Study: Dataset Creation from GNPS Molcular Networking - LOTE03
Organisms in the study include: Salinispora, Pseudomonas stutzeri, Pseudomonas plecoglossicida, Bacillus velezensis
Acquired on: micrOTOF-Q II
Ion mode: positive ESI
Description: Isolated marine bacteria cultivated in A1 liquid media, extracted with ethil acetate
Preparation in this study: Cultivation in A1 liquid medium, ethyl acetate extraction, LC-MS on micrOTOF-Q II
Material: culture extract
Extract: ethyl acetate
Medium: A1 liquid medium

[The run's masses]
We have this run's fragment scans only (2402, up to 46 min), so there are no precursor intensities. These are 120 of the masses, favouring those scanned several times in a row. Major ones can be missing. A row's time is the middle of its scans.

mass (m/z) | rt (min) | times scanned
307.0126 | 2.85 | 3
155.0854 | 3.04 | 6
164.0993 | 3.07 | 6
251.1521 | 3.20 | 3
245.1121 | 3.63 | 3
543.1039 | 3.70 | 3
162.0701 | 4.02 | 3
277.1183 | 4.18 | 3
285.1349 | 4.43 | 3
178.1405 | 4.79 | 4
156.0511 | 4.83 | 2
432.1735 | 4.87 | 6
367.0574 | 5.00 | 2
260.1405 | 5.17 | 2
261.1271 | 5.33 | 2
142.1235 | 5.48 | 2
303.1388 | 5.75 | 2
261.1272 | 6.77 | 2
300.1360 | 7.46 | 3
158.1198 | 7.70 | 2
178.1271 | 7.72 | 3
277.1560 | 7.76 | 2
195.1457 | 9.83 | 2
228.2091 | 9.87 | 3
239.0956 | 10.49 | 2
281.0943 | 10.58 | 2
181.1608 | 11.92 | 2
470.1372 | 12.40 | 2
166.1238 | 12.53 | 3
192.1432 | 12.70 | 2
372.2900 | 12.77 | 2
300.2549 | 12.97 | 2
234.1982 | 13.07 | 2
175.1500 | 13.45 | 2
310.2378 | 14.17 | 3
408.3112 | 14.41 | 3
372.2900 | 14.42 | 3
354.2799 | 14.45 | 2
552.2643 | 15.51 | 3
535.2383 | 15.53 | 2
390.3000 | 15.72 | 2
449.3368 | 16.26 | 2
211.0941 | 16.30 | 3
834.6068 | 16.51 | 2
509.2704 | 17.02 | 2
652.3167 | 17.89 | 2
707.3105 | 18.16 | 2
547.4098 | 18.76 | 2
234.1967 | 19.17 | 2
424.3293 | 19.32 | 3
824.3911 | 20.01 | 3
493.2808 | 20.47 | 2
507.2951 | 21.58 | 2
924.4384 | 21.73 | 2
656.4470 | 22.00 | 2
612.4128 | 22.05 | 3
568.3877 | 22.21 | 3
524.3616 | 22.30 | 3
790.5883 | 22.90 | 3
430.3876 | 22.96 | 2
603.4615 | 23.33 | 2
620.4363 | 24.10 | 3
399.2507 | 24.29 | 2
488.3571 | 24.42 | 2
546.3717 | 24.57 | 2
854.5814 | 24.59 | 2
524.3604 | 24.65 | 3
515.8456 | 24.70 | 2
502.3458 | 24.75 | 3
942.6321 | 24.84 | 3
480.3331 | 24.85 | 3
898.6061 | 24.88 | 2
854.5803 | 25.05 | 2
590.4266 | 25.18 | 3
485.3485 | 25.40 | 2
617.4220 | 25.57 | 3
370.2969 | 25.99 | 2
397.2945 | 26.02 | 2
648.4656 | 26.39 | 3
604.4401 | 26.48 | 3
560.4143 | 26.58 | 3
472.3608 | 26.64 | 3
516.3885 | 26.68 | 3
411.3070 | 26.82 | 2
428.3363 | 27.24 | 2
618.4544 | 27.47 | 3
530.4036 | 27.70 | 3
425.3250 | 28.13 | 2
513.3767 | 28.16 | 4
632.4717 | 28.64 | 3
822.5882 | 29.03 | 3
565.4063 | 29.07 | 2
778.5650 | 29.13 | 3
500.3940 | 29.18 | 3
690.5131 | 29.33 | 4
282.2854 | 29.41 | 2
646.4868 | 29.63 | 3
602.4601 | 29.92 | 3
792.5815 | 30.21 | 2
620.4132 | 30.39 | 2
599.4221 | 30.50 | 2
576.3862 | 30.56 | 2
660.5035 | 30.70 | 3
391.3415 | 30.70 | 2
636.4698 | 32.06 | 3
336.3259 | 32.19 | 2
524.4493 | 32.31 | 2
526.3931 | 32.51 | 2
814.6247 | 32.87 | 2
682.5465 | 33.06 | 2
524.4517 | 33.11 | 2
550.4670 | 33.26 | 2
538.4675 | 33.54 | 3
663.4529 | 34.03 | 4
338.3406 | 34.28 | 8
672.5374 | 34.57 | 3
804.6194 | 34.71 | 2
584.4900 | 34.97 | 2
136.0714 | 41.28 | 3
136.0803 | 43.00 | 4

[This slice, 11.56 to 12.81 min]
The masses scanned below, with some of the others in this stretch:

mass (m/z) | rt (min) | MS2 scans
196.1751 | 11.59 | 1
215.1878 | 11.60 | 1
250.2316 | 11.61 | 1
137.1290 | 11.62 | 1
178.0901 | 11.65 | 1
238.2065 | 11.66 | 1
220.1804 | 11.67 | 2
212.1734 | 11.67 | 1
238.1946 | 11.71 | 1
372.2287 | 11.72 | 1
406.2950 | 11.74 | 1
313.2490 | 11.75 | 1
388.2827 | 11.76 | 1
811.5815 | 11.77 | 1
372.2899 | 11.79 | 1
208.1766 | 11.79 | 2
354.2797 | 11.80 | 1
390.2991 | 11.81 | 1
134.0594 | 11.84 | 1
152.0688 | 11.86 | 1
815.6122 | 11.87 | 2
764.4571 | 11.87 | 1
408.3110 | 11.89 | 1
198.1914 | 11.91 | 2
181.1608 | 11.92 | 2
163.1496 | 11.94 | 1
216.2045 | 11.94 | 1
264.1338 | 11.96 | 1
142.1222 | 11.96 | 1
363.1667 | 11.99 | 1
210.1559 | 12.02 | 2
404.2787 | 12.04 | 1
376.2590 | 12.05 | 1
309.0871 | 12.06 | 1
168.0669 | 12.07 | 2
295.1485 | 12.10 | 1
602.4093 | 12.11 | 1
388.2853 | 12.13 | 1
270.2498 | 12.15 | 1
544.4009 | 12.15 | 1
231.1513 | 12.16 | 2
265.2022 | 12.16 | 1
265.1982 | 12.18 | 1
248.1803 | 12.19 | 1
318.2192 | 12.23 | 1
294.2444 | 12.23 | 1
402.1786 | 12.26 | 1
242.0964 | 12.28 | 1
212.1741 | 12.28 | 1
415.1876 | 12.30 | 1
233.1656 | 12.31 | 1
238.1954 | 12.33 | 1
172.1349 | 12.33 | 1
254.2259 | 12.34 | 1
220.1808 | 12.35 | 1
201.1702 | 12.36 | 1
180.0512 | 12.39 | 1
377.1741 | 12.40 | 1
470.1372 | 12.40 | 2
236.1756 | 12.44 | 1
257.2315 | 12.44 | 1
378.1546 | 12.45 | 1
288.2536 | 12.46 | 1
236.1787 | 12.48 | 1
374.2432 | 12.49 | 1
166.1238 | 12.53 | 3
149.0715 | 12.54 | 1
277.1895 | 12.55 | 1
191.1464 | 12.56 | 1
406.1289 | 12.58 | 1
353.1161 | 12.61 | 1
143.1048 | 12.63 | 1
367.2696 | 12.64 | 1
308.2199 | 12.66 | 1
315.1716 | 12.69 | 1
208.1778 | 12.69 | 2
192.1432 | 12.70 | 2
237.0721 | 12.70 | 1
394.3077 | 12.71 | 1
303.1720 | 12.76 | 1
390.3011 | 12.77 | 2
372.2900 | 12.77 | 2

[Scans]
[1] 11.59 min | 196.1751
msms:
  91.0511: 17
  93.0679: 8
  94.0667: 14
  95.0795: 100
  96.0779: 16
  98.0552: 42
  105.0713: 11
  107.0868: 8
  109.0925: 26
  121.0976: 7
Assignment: No formula scored well. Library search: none.

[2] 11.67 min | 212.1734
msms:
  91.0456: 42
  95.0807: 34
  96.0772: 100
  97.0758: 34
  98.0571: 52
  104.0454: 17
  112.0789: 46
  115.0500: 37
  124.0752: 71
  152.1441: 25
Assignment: No formula scored well. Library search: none.

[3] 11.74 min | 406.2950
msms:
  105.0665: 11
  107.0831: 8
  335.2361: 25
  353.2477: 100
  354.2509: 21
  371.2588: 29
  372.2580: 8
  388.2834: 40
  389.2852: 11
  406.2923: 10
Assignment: Fragments: 388.2834 C24H38NO3+, 371.2588 C24H35O3+, 353.2477 C24H33O2+. Ion formula C24H40NO4+; adduct and structure open.

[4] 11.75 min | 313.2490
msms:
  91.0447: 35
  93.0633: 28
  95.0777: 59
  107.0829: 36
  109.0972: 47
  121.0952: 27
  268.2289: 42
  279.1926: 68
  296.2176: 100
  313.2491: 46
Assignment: Precursor loses CH3NO to 268.2289. No formula scored well. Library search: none.

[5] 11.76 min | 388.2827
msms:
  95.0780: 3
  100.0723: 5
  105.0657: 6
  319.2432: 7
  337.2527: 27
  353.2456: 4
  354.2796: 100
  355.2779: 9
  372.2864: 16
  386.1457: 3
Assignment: Best ion formula, uncertain: C24H38NO3+. This ion alone may not settle the call.

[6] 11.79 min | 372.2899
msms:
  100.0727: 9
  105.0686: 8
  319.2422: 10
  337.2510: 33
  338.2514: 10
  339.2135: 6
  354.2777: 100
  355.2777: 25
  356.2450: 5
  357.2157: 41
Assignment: Assigned product ions: 354.2777 C24H36NO+, 337.2510 C24H33O+, 319.2422 C24H31+, 105.0686 C8H9+. Ion formula C24H38NO2+; adduct and structure open.
Possible structures (probability):
  CC(CCC(N)=O)C1CCC2C3C(O)CC4CC(O)CCC4(C)C3CC(O)C12C as [M+H-2H2O]+ (0.12)
  CC(CCC(N)=O)C1CCC2=C3CCC4CC(O)CCC4(C)C3CC(O)C21C as [M+H-H2O]+ (0.12)
  CC(CCC(N)=O)C1CCC2C3C(=O)CC4CC(O)CCC4(C)C3CCC12C as [M+H-H2O]+ (0.07)
  none of these (0.69)

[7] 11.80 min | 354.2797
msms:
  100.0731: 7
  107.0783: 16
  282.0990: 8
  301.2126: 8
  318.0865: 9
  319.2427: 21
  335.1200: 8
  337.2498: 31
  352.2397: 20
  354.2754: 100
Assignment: Precursor loses NH3 to 337.2498, H2O + NH3 to 319.2427. Ion formula C24H36NO+; adduct and structure open. This ion alone may not settle the call.

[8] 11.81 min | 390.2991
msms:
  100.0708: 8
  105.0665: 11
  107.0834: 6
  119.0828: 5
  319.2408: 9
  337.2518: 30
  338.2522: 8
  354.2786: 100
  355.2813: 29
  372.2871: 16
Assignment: Ion formula C24H40NO3+; adduct and structure open.
Possible structures (probability):
  CC(CCC(N)=O)C1CCC2C3C(O)CC4CC(O)CCC4(C)C3CC(O)C12C as [M+H-H2O]+ (0.23)
  CC(CCC(N)=O)C1CCC2C3C(=O)CC4CC(O)CCC4(C)C3CCC12C as [M+H]+ (0.13)
  CC(CCC(N)=O)C1CCC2C3C=CC4CC(O)CCC4(C)C3CC(O)C12C as [M+H]+ (in silico) (0.04)
  none of these (0.60)

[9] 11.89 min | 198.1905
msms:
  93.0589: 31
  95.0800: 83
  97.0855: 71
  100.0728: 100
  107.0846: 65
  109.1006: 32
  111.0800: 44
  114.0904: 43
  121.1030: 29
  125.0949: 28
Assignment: No formula scored well. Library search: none.

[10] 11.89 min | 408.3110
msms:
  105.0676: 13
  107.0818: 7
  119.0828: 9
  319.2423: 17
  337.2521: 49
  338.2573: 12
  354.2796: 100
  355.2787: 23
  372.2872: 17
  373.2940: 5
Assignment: Fragments: 372.2872 C24H38NO2+, 354.2796 C24H36NO+, 337.2521 C24H33O+, 319.2423 C24H31+. Ion C24H42NO4+, likely [M+H]+ of C24H41NO4; structure open. Class: Steroids and steroid derivatives.
Possible structures for C24H41NO4 [M+H]+ (probability):
  CC(CCC(N)=O)C1CCC2C3C(O)CC4CC(O)CCC4(C)C3CC(O)C12C (0.10)
  CC(CCC(N)=O)C1CCC2C3C(O)C(O)C4CC(O)CCC4(C)C3CCC12C (in silico) (0.03)
  none of these (0.87)

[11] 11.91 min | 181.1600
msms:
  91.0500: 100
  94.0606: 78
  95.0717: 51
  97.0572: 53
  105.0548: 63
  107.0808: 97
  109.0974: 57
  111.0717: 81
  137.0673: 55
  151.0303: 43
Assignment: No formula scored well. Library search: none.

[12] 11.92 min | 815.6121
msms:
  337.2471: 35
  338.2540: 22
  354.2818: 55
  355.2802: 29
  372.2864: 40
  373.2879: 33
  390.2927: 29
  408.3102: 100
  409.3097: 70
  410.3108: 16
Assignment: Comes out with scan 10, and the two masses fit one molecule, C24H41NO4, as [M+H]+ there and [2M+H]+ here. The ion is then C48H83N2O8+.

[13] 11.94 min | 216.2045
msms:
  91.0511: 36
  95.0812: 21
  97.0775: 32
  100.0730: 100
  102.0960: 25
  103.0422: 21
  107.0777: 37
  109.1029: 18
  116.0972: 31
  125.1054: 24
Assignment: No formula scored well. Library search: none.

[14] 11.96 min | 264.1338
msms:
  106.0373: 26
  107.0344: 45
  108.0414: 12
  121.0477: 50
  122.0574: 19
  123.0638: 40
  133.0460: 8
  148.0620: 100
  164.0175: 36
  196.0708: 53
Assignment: Precursor loses C5H8 to 196.0708. Tentative formulas, best first: C13H18N3O3+, score 0.12. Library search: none.

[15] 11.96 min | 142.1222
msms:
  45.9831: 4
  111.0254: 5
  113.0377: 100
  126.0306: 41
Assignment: Best ion formula, uncertain: C8H16NO+. Some main peaks are unassigned, so the spectrum may be mixed.

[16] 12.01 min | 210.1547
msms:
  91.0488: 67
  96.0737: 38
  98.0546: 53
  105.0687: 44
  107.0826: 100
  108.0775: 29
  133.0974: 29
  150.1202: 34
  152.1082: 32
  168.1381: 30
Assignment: No formula scored well. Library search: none.

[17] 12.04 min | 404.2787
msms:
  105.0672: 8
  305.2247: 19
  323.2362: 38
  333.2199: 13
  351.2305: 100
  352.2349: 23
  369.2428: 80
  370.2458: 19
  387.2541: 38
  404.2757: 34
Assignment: Ion formula C24H38NO4+; adduct and structure open. Class: Steroids and steroid derivatives.
Possible structures for C24H34O4 [M+NH4]+ (probability):
  3,12-Dioxo-5beta-chol-14-en-24-oic Acid, CC(CCC(=O)O)C1CC=C2C3CCC4CC(=O)CCC4(C)C3CC(=O)C21C (0.27)
  none of these (0.73)

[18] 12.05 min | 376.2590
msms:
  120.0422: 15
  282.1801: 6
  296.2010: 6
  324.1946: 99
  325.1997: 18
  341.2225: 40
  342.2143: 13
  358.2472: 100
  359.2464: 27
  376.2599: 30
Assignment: Precursor loses H2O to 358.2472, H2O + NH3 to 341.2225. Tentative formulas, best first: C21H34N3O3+, score 0.31; C19H35N3NaO3+, score 0.10. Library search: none.

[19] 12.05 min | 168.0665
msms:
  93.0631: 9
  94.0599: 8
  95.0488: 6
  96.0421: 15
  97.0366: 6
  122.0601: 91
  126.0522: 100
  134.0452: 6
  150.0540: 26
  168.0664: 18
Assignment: Precursor loses CH2O2 to 122.0601. Peaks explained: 150.0540 C8H8NO2+, 122.0601 C7H8NO+, 95.0488 C6H7O+. Best ion formula, uncertain: C8H10NO3+.

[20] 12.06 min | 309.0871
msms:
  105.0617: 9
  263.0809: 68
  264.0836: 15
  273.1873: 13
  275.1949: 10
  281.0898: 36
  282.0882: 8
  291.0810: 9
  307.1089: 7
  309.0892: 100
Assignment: Precursor loses CO to 281.0898, CH2O2 to 263.0809. Assigned ions: 281.0898 C16H13N2O3+, 263.0809 C16H11N2O2+. Best ion formula, uncertain: C17H13N2O4+.
Possible structures for C17H12N2O4 [M+H]+ (probability):
  Flazin, O=C(O)c1cc2c([nH]c3ccccc32)c(-c2ccc(CO)o2)n1 (0.49)
  none of these (0.51)

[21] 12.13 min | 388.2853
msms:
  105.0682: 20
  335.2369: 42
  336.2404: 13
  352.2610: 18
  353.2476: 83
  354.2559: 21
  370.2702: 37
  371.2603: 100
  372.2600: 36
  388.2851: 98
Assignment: Assigned product ions: 371.2603 C24H35O3+, 353.2476 C24H33O2+, 335.2369 C24H31O+. Ion formula C24H38NO3+; adduct and structure open.

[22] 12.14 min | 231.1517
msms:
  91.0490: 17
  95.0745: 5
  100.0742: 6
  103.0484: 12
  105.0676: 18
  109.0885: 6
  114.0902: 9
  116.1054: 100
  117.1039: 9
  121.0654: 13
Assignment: Low-mass fragments fit 117.1039 C5H13N2O+. Tentative formulas, best first: C14H19N2O+, score 0.36. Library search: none.

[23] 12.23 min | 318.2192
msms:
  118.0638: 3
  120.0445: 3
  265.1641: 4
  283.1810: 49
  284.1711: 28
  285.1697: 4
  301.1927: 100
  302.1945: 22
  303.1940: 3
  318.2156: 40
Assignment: Precursor loses NH3 to 301.1927, H2O + NH3 to 283.1810. Best ion formula, uncertain: C18H28N3O2+.

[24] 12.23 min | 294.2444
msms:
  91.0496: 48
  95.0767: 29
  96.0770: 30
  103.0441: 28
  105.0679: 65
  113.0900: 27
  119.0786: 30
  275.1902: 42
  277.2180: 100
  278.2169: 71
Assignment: Precursor loses NH3 to 277.2180. Best ion formula, uncertain: C18H32NO2+. Some main peaks are unassigned, so the spectrum may be mixed.

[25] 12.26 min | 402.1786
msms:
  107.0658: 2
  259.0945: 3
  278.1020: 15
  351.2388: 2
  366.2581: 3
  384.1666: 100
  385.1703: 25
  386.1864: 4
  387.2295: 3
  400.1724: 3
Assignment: Precursor loses H2O to 384.1666. No formula scored well. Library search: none.

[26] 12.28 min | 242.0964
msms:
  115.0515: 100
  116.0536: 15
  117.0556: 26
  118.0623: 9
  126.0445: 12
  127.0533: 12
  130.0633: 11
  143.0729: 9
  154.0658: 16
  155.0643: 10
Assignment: Tentative formulas, best first: C10H16N3O2S+, score 0.33. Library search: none.

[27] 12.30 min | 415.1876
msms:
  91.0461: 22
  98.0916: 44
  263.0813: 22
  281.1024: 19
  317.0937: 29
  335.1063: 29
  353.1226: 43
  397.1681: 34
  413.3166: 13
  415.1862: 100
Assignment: Best ion formula, uncertain: C22H27N2O6+. This scan alone may not settle the call.

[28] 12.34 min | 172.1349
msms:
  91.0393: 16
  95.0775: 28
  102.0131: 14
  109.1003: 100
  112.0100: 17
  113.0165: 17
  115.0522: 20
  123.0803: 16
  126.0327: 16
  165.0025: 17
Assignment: Fragments: 123.0803 C8H11O+, 109.1003 C8H13+. Best ion formula, uncertain: C9H18NO2+. Some main peaks are unassigned, so the spectrum may be mixed.

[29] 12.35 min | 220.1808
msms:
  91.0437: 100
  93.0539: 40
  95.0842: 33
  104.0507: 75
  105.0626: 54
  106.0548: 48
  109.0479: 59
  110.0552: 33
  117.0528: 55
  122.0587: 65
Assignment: No formula scored well. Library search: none.

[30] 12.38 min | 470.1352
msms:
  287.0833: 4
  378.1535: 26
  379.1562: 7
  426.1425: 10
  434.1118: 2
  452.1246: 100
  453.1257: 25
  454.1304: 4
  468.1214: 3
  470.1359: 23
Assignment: Precursor loses H2O to 452.1246, CO2 to 426.1425. Tentative formulas, best first: C20H24NO12+, score 0.58; C17H28NO12S+, score 0.17. Under C20H24NO12+: assigned product ions: 452.1246 C20H22NO11+, 426.1425 C19H24NO10+. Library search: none.

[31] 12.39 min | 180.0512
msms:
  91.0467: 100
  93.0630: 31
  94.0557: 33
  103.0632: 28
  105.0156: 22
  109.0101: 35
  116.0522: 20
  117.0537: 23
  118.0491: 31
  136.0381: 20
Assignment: Low-mass fragments fit 118.0491 C4H8NO3+, 117.0537 C5H9O3+. No formula scored well. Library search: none.

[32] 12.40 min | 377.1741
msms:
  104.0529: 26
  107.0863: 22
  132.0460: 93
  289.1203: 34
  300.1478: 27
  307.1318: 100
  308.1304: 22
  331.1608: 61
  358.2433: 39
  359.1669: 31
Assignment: Low-mass fragments fit 107.0863 C8H11+. Tentative formulas, best first: C16H29N2O6S+, score 0.16. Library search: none.

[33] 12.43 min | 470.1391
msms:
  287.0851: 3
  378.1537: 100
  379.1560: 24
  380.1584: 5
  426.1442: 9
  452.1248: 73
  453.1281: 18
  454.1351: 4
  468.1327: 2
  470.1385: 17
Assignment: Precursor loses H2O to 452.1248. Tentative formulas, best first: C25H23F2NO4P+, score 0.09. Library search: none.

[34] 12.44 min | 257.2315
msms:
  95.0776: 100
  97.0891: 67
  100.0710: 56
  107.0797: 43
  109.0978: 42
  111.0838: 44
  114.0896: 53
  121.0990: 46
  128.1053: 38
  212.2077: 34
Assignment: Precursor loses CH3NO to 212.2077. No formula scored well. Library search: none.

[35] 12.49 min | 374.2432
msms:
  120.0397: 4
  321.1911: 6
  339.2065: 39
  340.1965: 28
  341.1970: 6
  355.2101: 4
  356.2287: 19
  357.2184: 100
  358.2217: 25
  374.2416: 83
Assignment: Precursor loses NH3 to 357.2184, H2O to 356.2287, H2O + NH3 to 339.2065. Tentative formulas, best first: C21H32N3O3+, score 0.55; C19H33N3NaO3+, score 0.45. If right, neutral C21H31N3O3, [M+H]+. Under C21H32N3O3+: assigned ions: 357.2184 C21H29N2O3+, 339.2065 C21H27N2O2+. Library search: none.

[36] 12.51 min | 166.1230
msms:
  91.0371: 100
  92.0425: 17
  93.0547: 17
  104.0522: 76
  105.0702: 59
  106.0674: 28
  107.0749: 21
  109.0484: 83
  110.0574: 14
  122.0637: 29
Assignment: Best ion formula, uncertain: C10H16NO+. Some main peaks are unassigned, so the spectrum may be mixed.

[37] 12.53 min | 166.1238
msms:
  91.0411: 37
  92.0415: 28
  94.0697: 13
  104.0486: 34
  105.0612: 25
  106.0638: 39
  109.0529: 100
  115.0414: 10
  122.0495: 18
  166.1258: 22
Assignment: Best ion formula, uncertain: C10H16NO+.

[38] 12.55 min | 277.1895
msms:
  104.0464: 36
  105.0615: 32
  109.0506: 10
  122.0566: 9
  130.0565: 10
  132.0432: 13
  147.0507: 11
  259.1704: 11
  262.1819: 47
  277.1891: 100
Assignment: Best ion formula, uncertain: C16H25N2O2+. This scan alone may not settle the call.

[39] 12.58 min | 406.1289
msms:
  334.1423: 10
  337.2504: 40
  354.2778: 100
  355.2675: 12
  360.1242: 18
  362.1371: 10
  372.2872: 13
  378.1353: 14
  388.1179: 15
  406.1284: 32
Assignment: Precursor loses H2O to 388.1179, CO to 378.1353, CO2 to 362.1371, CH2O2 to 360.1242. No formula scored well. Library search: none.

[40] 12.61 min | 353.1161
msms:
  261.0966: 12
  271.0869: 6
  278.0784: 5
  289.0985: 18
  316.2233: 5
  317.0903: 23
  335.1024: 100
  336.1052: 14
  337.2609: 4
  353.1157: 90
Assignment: Precursor loses H2O to 335.1024, CH2O2 + H2O to 289.0985. Assigned product ions: 335.1024 C19H15N2O4+, 317.0903 C19H13N2O3+, 289.0985 C18H13N2O2+, 278.0784 C17H12NO3+, 271.0869 C18H11N2O+. Best ion formula, uncertain: C19H17N2O5+.

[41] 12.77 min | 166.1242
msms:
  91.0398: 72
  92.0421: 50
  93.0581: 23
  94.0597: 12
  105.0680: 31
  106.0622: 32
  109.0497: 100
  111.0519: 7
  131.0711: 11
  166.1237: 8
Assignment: No formula scored well. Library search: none.

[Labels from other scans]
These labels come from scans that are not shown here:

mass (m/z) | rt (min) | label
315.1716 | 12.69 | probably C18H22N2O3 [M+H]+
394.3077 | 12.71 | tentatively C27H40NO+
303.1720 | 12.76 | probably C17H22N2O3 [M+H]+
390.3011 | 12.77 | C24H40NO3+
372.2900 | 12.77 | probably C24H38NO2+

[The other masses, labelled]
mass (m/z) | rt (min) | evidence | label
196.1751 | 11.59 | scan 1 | unlabelled
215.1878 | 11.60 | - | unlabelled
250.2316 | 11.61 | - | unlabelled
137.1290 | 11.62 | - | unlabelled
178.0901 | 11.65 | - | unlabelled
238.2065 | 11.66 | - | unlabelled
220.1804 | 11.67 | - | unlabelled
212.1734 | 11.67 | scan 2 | unlabelled
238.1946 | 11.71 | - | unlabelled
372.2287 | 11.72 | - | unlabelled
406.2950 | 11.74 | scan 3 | C24H40NO4+
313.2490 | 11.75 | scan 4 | unlabelled
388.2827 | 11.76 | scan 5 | tentatively C24H38NO3+
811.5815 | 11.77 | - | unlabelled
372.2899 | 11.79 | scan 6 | C24H38NO2+
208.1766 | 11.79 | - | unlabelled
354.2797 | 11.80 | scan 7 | probably C24H36NO+
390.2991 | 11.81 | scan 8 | C24H40NO3+
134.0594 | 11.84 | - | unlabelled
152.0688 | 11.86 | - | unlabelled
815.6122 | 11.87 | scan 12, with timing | probably [2M+H]+ of the molecule that gives 408.3110 (C24H41NO4)
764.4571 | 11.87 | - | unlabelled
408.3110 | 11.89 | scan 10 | probably C24H41NO4 [M+H]+
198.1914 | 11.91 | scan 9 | unlabelled
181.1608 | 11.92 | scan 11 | unlabelled
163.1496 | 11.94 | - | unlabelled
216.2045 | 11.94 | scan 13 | unlabelled
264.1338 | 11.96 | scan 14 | unlabelled
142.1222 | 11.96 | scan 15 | tentatively C8H16NO+ (the spectrum may be mixed)
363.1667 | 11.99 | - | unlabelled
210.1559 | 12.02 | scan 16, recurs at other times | unlabelled (perhaps background, or a peak's tail)
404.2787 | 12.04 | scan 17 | C24H38NO4+
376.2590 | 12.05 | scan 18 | unlabelled
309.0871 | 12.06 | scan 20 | tentatively C17H13N2O4+
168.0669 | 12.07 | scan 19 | tentatively C8H10NO3+
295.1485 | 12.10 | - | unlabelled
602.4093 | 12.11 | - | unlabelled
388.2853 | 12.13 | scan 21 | C24H38NO3+
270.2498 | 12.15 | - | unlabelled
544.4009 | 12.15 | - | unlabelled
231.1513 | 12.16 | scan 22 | unlabelled
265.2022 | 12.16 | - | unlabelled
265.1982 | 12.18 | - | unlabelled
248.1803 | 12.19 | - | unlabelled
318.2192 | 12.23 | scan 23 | tentatively C18H28N3O2+
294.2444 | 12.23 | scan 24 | tentatively C18H32NO2+ (the spectrum may be mixed)
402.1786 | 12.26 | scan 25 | unlabelled
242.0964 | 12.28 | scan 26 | unlabelled
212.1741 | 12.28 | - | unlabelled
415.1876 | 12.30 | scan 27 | tentatively C22H27N2O6+
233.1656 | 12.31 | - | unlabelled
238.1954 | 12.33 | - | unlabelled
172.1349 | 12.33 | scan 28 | tentatively C9H18NO2+ (the spectrum may be mixed)
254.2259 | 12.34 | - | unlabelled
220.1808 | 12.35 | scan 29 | unlabelled
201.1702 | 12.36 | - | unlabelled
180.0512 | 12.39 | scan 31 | unlabelled
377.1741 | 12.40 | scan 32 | unlabelled
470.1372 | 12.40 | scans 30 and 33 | unlabelled
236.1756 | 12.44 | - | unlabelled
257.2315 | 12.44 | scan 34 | unlabelled
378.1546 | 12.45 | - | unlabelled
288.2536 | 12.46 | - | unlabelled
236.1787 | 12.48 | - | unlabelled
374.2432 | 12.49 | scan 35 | unlabelled
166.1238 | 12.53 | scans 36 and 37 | tentatively C10H16NO+ (the spectrum may be mixed)
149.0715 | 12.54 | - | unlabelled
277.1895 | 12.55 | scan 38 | tentatively C16H25N2O2+
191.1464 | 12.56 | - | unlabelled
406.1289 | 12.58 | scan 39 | unlabelled
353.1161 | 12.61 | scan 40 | tentatively C19H17N2O5+
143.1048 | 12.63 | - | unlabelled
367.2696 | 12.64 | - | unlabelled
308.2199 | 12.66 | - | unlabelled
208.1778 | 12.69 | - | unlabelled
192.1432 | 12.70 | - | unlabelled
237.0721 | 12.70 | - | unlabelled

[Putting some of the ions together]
- At 11.89 min, 2 masses probably come from one molecule, C24H41NO4: 408.3110 [M+H]+ and 815.6122 [2M+H]+.